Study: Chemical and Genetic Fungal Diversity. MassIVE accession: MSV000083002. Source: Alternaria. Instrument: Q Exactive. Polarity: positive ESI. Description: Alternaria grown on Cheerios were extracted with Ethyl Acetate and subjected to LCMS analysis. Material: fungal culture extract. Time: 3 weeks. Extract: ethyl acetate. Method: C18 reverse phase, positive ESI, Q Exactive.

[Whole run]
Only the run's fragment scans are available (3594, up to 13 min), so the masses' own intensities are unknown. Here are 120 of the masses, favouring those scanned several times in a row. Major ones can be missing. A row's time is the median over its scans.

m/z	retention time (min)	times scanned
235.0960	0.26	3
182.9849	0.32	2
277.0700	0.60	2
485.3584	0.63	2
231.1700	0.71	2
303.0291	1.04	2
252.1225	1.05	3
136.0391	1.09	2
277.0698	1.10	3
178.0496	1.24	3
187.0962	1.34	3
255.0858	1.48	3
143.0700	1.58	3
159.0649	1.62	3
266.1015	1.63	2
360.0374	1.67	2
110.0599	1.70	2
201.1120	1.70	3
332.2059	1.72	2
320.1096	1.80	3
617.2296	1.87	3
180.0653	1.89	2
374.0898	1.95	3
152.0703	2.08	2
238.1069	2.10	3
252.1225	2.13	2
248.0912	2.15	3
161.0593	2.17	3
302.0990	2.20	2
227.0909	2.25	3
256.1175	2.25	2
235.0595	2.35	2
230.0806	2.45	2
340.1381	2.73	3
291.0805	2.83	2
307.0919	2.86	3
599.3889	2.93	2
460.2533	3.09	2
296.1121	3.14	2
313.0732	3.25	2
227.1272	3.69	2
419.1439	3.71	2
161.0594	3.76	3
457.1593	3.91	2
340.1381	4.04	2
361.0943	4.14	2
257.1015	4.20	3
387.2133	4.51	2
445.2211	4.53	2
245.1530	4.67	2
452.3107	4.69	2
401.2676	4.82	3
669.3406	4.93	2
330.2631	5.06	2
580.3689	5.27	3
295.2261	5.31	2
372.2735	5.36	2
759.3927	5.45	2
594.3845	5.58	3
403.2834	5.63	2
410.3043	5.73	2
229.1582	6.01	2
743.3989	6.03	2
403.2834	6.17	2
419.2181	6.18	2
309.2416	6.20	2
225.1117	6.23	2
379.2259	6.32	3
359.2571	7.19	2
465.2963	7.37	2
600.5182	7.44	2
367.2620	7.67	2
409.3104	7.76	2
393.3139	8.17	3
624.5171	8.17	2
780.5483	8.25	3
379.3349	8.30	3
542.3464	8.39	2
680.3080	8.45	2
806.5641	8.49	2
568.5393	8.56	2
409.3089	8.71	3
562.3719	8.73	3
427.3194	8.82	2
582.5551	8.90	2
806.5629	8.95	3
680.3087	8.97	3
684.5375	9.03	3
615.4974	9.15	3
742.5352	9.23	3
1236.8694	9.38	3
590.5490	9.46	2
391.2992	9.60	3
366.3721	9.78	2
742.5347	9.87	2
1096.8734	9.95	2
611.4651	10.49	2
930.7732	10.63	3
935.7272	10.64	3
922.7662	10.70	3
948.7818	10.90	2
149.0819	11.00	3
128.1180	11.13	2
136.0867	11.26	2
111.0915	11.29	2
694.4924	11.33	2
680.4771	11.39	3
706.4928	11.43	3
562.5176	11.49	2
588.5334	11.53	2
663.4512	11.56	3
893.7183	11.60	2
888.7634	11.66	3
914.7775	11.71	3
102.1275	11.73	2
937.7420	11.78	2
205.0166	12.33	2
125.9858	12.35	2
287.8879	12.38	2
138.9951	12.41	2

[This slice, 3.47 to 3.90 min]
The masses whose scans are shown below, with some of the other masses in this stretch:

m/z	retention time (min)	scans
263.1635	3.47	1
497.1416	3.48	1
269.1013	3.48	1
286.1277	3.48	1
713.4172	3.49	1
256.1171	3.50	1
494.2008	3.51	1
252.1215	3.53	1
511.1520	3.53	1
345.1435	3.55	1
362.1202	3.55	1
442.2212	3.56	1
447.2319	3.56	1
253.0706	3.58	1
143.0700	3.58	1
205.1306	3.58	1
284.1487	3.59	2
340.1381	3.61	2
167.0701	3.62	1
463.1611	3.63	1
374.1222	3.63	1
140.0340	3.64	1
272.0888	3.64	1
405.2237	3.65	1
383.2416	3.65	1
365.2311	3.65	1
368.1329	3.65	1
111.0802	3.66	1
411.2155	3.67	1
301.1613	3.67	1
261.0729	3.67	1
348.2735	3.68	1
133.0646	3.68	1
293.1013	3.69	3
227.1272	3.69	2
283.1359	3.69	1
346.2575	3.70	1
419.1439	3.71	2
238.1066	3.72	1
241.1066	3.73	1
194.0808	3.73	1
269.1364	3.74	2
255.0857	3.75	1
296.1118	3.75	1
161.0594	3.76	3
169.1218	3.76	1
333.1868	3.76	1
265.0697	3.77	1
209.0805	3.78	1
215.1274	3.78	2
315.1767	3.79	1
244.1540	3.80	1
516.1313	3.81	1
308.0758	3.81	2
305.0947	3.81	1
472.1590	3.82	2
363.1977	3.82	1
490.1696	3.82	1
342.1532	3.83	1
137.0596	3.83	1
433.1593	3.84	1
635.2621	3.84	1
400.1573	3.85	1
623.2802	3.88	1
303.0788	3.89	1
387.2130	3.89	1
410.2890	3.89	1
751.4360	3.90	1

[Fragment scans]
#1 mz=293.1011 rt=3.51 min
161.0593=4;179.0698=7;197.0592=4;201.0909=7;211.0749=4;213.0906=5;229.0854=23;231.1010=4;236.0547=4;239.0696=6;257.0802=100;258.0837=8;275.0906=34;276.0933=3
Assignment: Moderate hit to Altenuene, COc1cc(O)c2c(c1)C1=CC(O)C(O)CC1(C)OC2=O; C15H16O6 as [M+H]+. The formula is firmer than the structure. Compound class: Organoheterocyclic compounds / Benzopyrans.
Peaks:
- 197.0592: C13H9O2+
- 201.0909: C13H13O2+ loss of C2H4O4
- 211.0749: C14H11O2+
- 213.0906: C14H13O2+ loss of CH4O4
- 229.0854: C14H13O3+ loss of CH2O2 + H2O
- 231.1010: C14H15O3+ loss of CH2O3
- 239.0696: C15H11O3+ loss of 3 H2O
- 257.0802: C15H13O4+ loss of 2 H2O
- 275.0906: C15H15O5+ loss of H2O

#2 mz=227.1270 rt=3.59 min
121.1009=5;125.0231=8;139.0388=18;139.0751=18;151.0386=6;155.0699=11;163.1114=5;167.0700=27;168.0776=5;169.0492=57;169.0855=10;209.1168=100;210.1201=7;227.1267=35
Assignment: C12H19O4+; most likely C12H18O4 as [M+H]+. No structure assigned. Estimated probability 0.95. Likely class: Pyrans.
Chance of each structure for C12H18O4 [M+H]+:
- Scopupyrone, COc1cc(C(C)CC(C)O)oc(=O)c1C: 0.31
- other: 0.69
Peaks:
- 121.1009: C9H13+
- 125.0231: C6H5O3+
- 139.0388: C7H7O3+ loss of C5H12O
- 139.0751: C8H11O2+ loss of C4H8O2
- 155.0699: C8H11O3+ loss of C4H8O
- 163.1114: C11H15O+ loss of CH2O2 + H2O
- 167.0700: C9H11O3+ loss of C3H8O
- 169.0492: C8H9O4+ loss of C4H10
- 169.0855: C9H13O3+ loss of C3H6O
- 209.1168: C12H17O3+ loss of H2O
- 227.1267: precursor

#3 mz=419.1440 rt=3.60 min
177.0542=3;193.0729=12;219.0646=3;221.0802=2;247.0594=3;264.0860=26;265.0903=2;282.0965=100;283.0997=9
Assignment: Ranked ion formulas (unconfirmed): C20H23N2O8+ 0.90. If right, neutral C20H22N2O8, [M+H]+. If C20H23N2O8+: assigned ions: 282.0965 C13H16NO6+, 264.0860 C13H14NO5+. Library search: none.

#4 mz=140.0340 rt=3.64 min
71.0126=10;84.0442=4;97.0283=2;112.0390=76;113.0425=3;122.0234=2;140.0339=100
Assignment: Composition C6H6NO3+; not identified further. Estimated probability 1.00.
Peaks:
- 71.0126: C3H3O2+ loss of C3H3NO
- 84.0442: C4H6NO+ loss of C2O2
- 112.0390: C5H6NO2+ loss of CO
- 140.0339: precursor

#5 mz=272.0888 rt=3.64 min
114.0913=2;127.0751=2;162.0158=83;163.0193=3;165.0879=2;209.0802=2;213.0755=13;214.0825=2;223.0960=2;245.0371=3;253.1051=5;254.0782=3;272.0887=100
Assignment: Ranked ion formulas (unconfirmed): C8H19NO7P+ 0.61; C13H15NNaO4+ 0.36. If right, neutral C8H18NO7P, [M+H]+. If C8H19NO7P+: assigned product ions: 254.0782 C8H17NO6P+, 162.0158 CH9NO6P+. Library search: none.

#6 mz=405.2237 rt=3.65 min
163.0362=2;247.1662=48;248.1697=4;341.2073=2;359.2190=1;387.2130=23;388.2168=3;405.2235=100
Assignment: C21H34NaO6+; most likely C21H34O6 as [M+Na]+. No structure assigned. Estimated probability 0.93. Likely class: Prenol lipids.
Peaks:
- 163.0362: C7H8NaO3+
- 247.1662: C14H24NaO2+
- 341.2073: C20H30NaO3+ loss of CH2O2 + H2O
- 387.2130: C21H32NaO5+ loss of H2O
- 405.2235: precursor

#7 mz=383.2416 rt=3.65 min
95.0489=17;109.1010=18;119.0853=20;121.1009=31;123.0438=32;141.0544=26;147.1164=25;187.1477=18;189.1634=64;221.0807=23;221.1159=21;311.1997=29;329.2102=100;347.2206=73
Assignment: Appears at about the same time as scan 6, and the two masses fit one molecule, C21H34O6, as [M+Na]+ there and [M+H]+ here. That would make the ion C21H35O6+.
Peaks:
- 95.0489: C6H7O+
- 109.1010: C8H13+
- 119.0853: C9H11+
- 121.1009: C9H13+
- 123.0438: C7H7O2+
- 141.0544: C7H9O3+
- 147.1164: C11H15+
- 187.1477: C14H19+
- 189.1634: C14H21+
- 221.1159: C13H17O3+
- 311.1997: C21H27O2+
- 329.2102: C21H29O3+ loss of 3 H2O
- 347.2206: C21H31O4+ loss of 2 H2O

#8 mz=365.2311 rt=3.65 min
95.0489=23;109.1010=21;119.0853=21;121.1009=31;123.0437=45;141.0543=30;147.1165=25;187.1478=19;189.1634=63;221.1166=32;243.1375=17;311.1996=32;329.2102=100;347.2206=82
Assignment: Composition C21H33O5+; not identified further. Estimated probability 1.00.
Peaks:
- 95.0489: C6H7O+
- 109.1010: C8H13+
- 119.0853: C9H11+
- 121.1009: C9H13+
- 123.0437: C7H7O2+
- 141.0543: C7H9O3+
- 147.1165: C11H15+
- 187.1478: C14H19+
- 189.1634: C14H21+
- 221.1166: C13H17O3+
- 311.1996: C21H27O2+ loss of 3 H2O
- 329.2102: C21H29O3+ loss of 2 H2O
- 347.2206: C21H31O4+ loss of H2O

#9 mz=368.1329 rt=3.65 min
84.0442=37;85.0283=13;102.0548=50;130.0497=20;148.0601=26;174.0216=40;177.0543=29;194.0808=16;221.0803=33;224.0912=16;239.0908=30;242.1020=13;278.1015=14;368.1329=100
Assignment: Composition C17H22NO8+; not identified further. Estimated probability 0.95.
Peaks:
- 84.0442: C4H6NO+
- 85.0283: C4H5O2+
- 102.0548: C4H8NO2+
- 130.0497: C5H8NO3+
- 148.0601: C5H10NO4+
- 177.0543: C10H9O3+
- 194.0808: C10H12NO3+
- 221.0803: C12H13O4+
- 224.0912: C11H14NO4+
- 239.0908: C12H15O5+
- 242.1020: C11H16NO5+
- 278.1015: C14H16NO5+ loss of C3H6O3
- 368.1329: precursor

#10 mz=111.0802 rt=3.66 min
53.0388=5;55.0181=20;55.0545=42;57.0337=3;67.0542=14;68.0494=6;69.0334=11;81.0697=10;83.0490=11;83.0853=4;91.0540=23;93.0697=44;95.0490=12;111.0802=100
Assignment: Composition C7H11O+; not identified further. A better scan would help confirm this. Estimated probability 0.98.
Peaks:
- 53.0388: C4H5+ loss of C3H6O
- 55.0181: C3H3O+ loss of C4H8
- 55.0545: C4H7+ loss of C3H4O
- 57.0337: C3H5O+ loss of C4H6
- 67.0542: C5H7+ loss of C2H4O
- 69.0334: C4H5O+ loss of C3H6
- 81.0697: C6H9+ loss of CH2O
- 83.0490: C5H7O+ loss of C2H4
- 83.0853: C6H11+ loss of CO
- 93.0697: C7H9+ loss of H2O
- 95.0490: C6H7O+ loss of CH4
- 111.0802: precursor

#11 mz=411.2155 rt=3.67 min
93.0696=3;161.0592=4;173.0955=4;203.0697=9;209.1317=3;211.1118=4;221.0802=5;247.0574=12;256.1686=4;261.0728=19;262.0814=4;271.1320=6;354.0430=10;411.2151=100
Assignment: By mass alone: 93.0696 C7H9+. No confident formula. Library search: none.

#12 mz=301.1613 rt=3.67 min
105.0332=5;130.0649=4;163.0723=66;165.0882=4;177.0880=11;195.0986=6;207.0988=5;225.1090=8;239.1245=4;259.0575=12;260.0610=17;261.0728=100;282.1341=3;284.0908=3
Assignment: Ion formula probably C11H21N6O4+. Another ion of the same compound would help confirm this. Much of the strong signal is not assigned to this ion.

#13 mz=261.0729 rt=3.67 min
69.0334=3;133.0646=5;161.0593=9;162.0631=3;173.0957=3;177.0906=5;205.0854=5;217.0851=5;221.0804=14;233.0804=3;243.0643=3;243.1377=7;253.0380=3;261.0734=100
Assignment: Composition C12H14NaO5+; not identified further. Another ion of the same compound would help confirm this. Estimated probability 0.95.
Peaks:
- 69.0334: C4H5O+
- 133.0646: C9H9O+
- 161.0593: C10H9O2+
- 177.0906: C11H13O2+ loss of CHNaO3
- 221.0804: C12H13O4+ loss of HNaO
- 261.0734: precursor

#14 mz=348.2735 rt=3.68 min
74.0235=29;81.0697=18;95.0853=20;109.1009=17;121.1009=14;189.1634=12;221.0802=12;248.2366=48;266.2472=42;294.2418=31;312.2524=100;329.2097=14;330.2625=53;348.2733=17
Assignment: C18H38NO5+; most likely C18H37NO5 as [M+H]+. No structure assigned. Estimated probability 0.98.
Peaks:
- 74.0235: C2H4NO2+
- 81.0697: C6H9+
- 95.0853: C7H11+
- 109.1009: C8H13+
- 121.1009: C9H13+
- 189.1634: C14H21+
- 248.2366: C17H30N+
- 266.2472: C17H32NO+
- 294.2418: C18H32NO2+ loss of 3 H2O
- 312.2524: C18H34NO3+ loss of 2 H2O
- 330.2625: C18H36NO4+ loss of H2O
- 348.2733: precursor

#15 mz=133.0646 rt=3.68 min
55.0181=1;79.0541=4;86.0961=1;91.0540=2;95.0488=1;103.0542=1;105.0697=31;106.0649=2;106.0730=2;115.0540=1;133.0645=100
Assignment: Composition C9H9O+; not identified further. Possibly formed in the source. Estimated probability 1.00.
Peaks:
- 79.0541: C6H7+ loss of C3H2O
- 91.0540: C7H7+ loss of C2H2O
- 105.0697: C8H9+ loss of CO
- 133.0645: precursor

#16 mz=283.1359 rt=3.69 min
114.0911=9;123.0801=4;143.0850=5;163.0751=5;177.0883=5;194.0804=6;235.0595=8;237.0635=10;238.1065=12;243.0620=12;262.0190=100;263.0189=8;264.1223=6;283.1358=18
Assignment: By mass alone: 114.0911 C6H12NO+. No confident formula. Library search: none.

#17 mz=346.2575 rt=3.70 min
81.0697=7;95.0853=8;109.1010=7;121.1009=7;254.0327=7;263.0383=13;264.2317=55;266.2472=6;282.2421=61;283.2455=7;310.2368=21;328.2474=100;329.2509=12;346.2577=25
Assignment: C18H36NO5+; most likely C18H35NO5 as [M+H]+. No structure assigned. Estimated probability 0.98.
Peaks:
- 81.0697: C6H9+
- 95.0853: C7H11+
- 109.1010: C8H13+
- 121.1009: C9H13+
- 264.2317: C17H30NO+
- 266.2472: C17H32NO+ loss of CH4O4
- 282.2421: C17H32NO2+ loss of CH2O2 + H2O
- 310.2368: C18H32NO3+ loss of 2 H2O
- 328.2474: C18H34NO4+ loss of H2O
- 346.2577: precursor

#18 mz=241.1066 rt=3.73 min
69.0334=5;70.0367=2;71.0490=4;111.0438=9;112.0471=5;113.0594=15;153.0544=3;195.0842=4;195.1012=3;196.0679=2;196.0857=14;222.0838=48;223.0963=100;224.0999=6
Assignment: C12H17O5+; most likely C12H16O5 as [M+H]+. No structure assigned. Estimated probability 0.96.
Peaks:
- 69.0334: C4H5O+
- 71.0490: C4H7O+
- 111.0438: C6H7O2+
- 113.0594: C6H9O2+
- 223.0963: C12H15O4+ loss of H2O

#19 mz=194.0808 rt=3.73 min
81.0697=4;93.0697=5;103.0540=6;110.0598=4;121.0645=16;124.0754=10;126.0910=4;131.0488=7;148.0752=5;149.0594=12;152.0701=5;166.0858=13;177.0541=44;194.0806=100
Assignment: Composition C10H12NO3+; not identified further. Estimated probability 0.99.
Peaks:
- 81.0697: C6H9+
- 93.0697: C7H9+
- 103.0540: C8H7+ loss of C2H5NO3
- 110.0598: C6H8NO+ loss of C4H4O2
- 121.0645: C8H9O+ loss of C2H3NO2
- 124.0754: C7H10NO+ loss of C3H2O2
- 131.0488: C9H7O+ loss of CH5NO2
- 148.0752: C9H10NO+ loss of CH2O2
- 149.0594: C9H9O2+ loss of CH3NO
- 152.0701: C8H10NO2+ loss of C2H2O
- 166.0858: C9H12NO2+ loss of CO
- 177.0541: C10H9O3+ loss of NH3
- 194.0806: precursor

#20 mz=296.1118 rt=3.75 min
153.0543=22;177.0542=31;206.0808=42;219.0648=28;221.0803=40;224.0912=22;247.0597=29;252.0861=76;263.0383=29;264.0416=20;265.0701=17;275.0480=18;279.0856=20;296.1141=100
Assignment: Mass differences fit NH3 to 279.0856, CH5N to 265.0701, C2H5NO2 to 221.0803. Ranked ion formulas (unconfirmed): C14H18NO6+ 0.90. If C14H18NO6+: fragments: 279.0856 C14H15O6+, 265.0701 C13H13O6+, 252.0861 C12H14NO5+, 247.0597 C13H11O5+, 224.0912 C11H14NO4+, 221.0803 C12H13O4+, 219.0648 C12H11O4+, 206.0808 C11H12NO3+, 177.0542 C10H9O3+, 153.0543 C8H9O3+. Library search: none.

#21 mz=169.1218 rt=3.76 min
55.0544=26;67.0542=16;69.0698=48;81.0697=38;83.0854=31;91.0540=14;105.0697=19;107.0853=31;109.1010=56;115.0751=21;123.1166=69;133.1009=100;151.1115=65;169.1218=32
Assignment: Composition C10H17O2+; not identified further. Estimated probability 1.00. Likely class: Lactones.
Peaks:
- 55.0544: C4H7+
- 67.0542: C5H7+
- 69.0698: C5H9+
- 81.0697: C6H9+ loss of C4H8O2
- 83.0854: C6H11+ loss of C4H6O2
- 91.0540: C7H7+
- 105.0697: C8H9+
- 107.0853: C8H11+ loss of C2H6O2
- 109.1010: C8H13+ loss of C2H4O2
- 115.0751: C6H11O2+ loss of C4H6
- 123.1166: C9H15+ loss of CH2O2
- 133.1009: C10H13+ loss of 2 H2O
- 151.1115: C10H15O+ loss of H2O
- 169.1218: precursor

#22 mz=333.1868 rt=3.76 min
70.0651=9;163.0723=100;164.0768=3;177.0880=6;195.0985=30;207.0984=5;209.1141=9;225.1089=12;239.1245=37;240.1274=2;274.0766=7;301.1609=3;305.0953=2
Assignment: C12H25N6O5+; most likely C12H24N6O5 as [M+H]+. No structure assigned. Estimated probability 0.95.
Chance of each structure for C12H24N6O5 [M+H]+:
- COCN(COC)c1nc(NCO)nc(N(COC)COC)n1: 0.47
- COCNc1nc(N(CO)COC)nc(N(COC)COC)n1: 0.30
- other: 0.23
Peaks:
- 70.0651: C4H8N+
- 163.0723: C6H7N6+
- 177.0880: C7H9N6+
- 239.1245: C9H15N6O2+

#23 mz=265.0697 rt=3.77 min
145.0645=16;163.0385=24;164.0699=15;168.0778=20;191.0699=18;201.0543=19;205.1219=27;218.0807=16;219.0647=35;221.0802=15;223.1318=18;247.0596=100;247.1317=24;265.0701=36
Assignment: Composition C13H13O6+; not identified further. Estimated probability 1.00.
Peaks:
- 145.0645: C10H9O+
- 163.0385: C9H7O3+
- 191.0699: C11H11O3+ loss of C2H2O3
- 201.0543: C12H9O3+ loss of CH2O2 + H2O
- 219.0647: C12H11O4+ loss of CH2O2
- 221.0802: C12H13O4+ loss of CO2
- 247.0596: C13H11O5+ loss of H2O
- 265.0701: precursor

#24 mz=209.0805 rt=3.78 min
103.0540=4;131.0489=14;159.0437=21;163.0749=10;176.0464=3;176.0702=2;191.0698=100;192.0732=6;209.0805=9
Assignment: C11H13O4+; most likely C11H12O4 as [M+H]+. No structure assigned. Estimated probability 0.93.
Peaks:
- 103.0540: C8H7+
- 131.0489: C9H7O+ loss of C2H6O3
- 159.0437: C10H7O2+
- 163.0749: C10H11O2+ loss of CH2O2
- 191.0698: C11H11O3+ loss of H2O
- 209.0805: precursor

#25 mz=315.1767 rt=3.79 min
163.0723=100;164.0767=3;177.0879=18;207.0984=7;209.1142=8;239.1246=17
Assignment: Elutes with scan 22, and the two masses fit one molecule, C12H24N6O5, as [M+H]+ there and [M+H-H2O]+ here. The ion is then C12H23N6O4+.
Peaks:
- 163.0723: C6H7N6+
- 209.1142: C8H13N6O+
- 239.1246: C9H15N6O2+ loss of C3H8O2

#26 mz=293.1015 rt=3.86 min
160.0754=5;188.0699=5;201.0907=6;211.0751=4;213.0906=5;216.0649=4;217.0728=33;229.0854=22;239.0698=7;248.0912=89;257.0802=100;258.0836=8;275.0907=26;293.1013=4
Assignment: Likely Altenuene, COc1cc(O)c2c(c1)C1=CC(O)C(O)CC1(C)OC2=O (C15H16O6, [M+H]+). Estimated probability 0.85.
Chance of each structure for C15H16O6 [M+H]+:
- Altenuene, COc1cc(O)c2c(c1)C1=CC(O)C(O)CC1(C)OC2=O: 0.85
- other: 0.15
Peaks:
- 201.0907: C13H13O2+ loss of C2H4O4
- 213.0906: C14H13O2+ loss of CH4O4
- 229.0854: C14H13O3+ loss of CH2O2 + H2O
- 239.0698: C15H11O3+ loss of 3 H2O
- 257.0802: C15H13O4+ loss of 2 H2O
- 275.0907: C15H15O5+ loss of H2O
- 293.1013: precursor

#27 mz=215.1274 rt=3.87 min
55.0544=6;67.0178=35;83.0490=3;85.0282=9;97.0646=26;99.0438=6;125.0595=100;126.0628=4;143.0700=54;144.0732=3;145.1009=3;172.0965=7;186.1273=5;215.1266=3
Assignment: Composition C11H19O4+; not identified further. Estimated probability 1.00.
Peaks:
- 55.0544: C4H7+
- 67.0178: C4H3O+
- 85.0282: C4H5O2+
- 97.0646: C6H9O+
- 99.0438: C5H7O2+
- 125.0595: C7H9O2+ loss of C4H10O2
- 143.0700: C7H11O3+ loss of C4H8O
- 215.1266: precursor

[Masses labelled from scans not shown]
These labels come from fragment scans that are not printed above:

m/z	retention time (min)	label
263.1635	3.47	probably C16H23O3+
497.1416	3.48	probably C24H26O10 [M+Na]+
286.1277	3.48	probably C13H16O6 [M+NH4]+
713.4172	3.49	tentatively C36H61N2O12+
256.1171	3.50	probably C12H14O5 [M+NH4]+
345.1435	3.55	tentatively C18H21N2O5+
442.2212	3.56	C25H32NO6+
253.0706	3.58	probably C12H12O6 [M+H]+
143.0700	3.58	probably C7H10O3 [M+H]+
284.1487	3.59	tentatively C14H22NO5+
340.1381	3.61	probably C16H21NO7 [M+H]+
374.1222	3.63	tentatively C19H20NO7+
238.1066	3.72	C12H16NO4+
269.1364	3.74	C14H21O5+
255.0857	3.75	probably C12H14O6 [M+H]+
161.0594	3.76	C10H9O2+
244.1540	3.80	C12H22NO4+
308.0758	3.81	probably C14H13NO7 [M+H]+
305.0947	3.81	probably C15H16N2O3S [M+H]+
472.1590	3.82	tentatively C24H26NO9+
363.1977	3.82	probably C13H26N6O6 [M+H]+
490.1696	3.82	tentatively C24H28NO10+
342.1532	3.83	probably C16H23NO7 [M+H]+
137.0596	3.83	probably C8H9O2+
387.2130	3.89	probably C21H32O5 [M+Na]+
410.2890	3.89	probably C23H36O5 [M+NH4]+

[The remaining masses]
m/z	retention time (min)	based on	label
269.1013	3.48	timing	probably [M+H]+ of the molecule that gives 286.1277 (C13H16O6)
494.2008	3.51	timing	probably [2M+NH4]+ of the molecule that gives 256.1171 (C12H14O5)
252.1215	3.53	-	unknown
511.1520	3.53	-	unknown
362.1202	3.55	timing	probably [M+Na]+ of the molecule that gives 340.1381 (C16H21NO7)
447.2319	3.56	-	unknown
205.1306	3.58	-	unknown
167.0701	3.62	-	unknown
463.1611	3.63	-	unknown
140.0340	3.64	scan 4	C6H6NO3+
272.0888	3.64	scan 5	unknown
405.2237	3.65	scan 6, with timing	probably [M+Na]+ of the molecule that gives 383.2416 (C21H34O6)
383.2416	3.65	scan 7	probably C21H34O6 [M+H]+
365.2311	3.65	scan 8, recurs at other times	C21H33O5+ (perhaps background, or a peak's tail)
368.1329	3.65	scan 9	C17H22NO8+
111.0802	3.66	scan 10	probably C7H11O+
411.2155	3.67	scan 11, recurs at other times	unknown (perhaps background, or a peak's tail)
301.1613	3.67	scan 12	tentatively C11H21N6O4+ (the spectrum may be mixed)
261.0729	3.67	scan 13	probably C12H14NaO5+
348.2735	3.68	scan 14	probably C18H37NO5 [M+H]+
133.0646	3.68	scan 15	C9H9O+
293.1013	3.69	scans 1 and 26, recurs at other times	likely Altenuene, C15H16O6 [M+H]+ (perhaps background, or a peak's tail)
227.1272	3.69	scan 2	probably C12H18O4 [M+H]+
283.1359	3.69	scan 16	unknown
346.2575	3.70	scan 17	probably C18H35NO5 [M+H]+
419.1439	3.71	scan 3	unknown
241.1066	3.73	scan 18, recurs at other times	probably C12H16O5 [M+H]+ (perhaps background, or a peak's tail)
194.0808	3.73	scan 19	C10H12NO3+
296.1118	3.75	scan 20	unknown
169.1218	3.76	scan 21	C10H17O2+
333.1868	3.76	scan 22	probably C12H24N6O5 [M+H]+
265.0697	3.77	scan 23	C13H13O6+
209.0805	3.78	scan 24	probably C11H12O4 [M+H]+
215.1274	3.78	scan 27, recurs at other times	C11H19O4+ (perhaps background, or a peak's tail)
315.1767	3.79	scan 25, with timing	probably [M+H-H2O]+ of the molecule that gives 333.1868 (C12H24N6O5)
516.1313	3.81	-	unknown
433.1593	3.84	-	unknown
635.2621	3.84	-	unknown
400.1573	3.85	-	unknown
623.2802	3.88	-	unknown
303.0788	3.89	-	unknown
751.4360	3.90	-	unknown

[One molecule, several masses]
- At 3.48 min, 2 masses probably come from one molecule, C13H16O6: 286.1277 [M+NH4]+ and 269.1013 [M+H]+.
- At 3.50 min, 2 masses probably come from one molecule, C12H14O5: 256.1171 [M+NH4]+ and 494.2008 [2M+NH4]+.
- At 3.61 min, 2 masses probably come from one molecule, C16H21NO7: 340.1381 [M+H]+ and 362.1202 [M+Na]+.
- At 3.65 min, 2 masses probably come from one molecule, C21H34O6: 383.2416 [M+H]+ and 405.2237 [M+Na]+.
- At 3.76 min, 2 masses probably come from one molecule, C12H24N6O5: 333.1868 [M+H]+ and 315.1767 [M+H-H2O]+.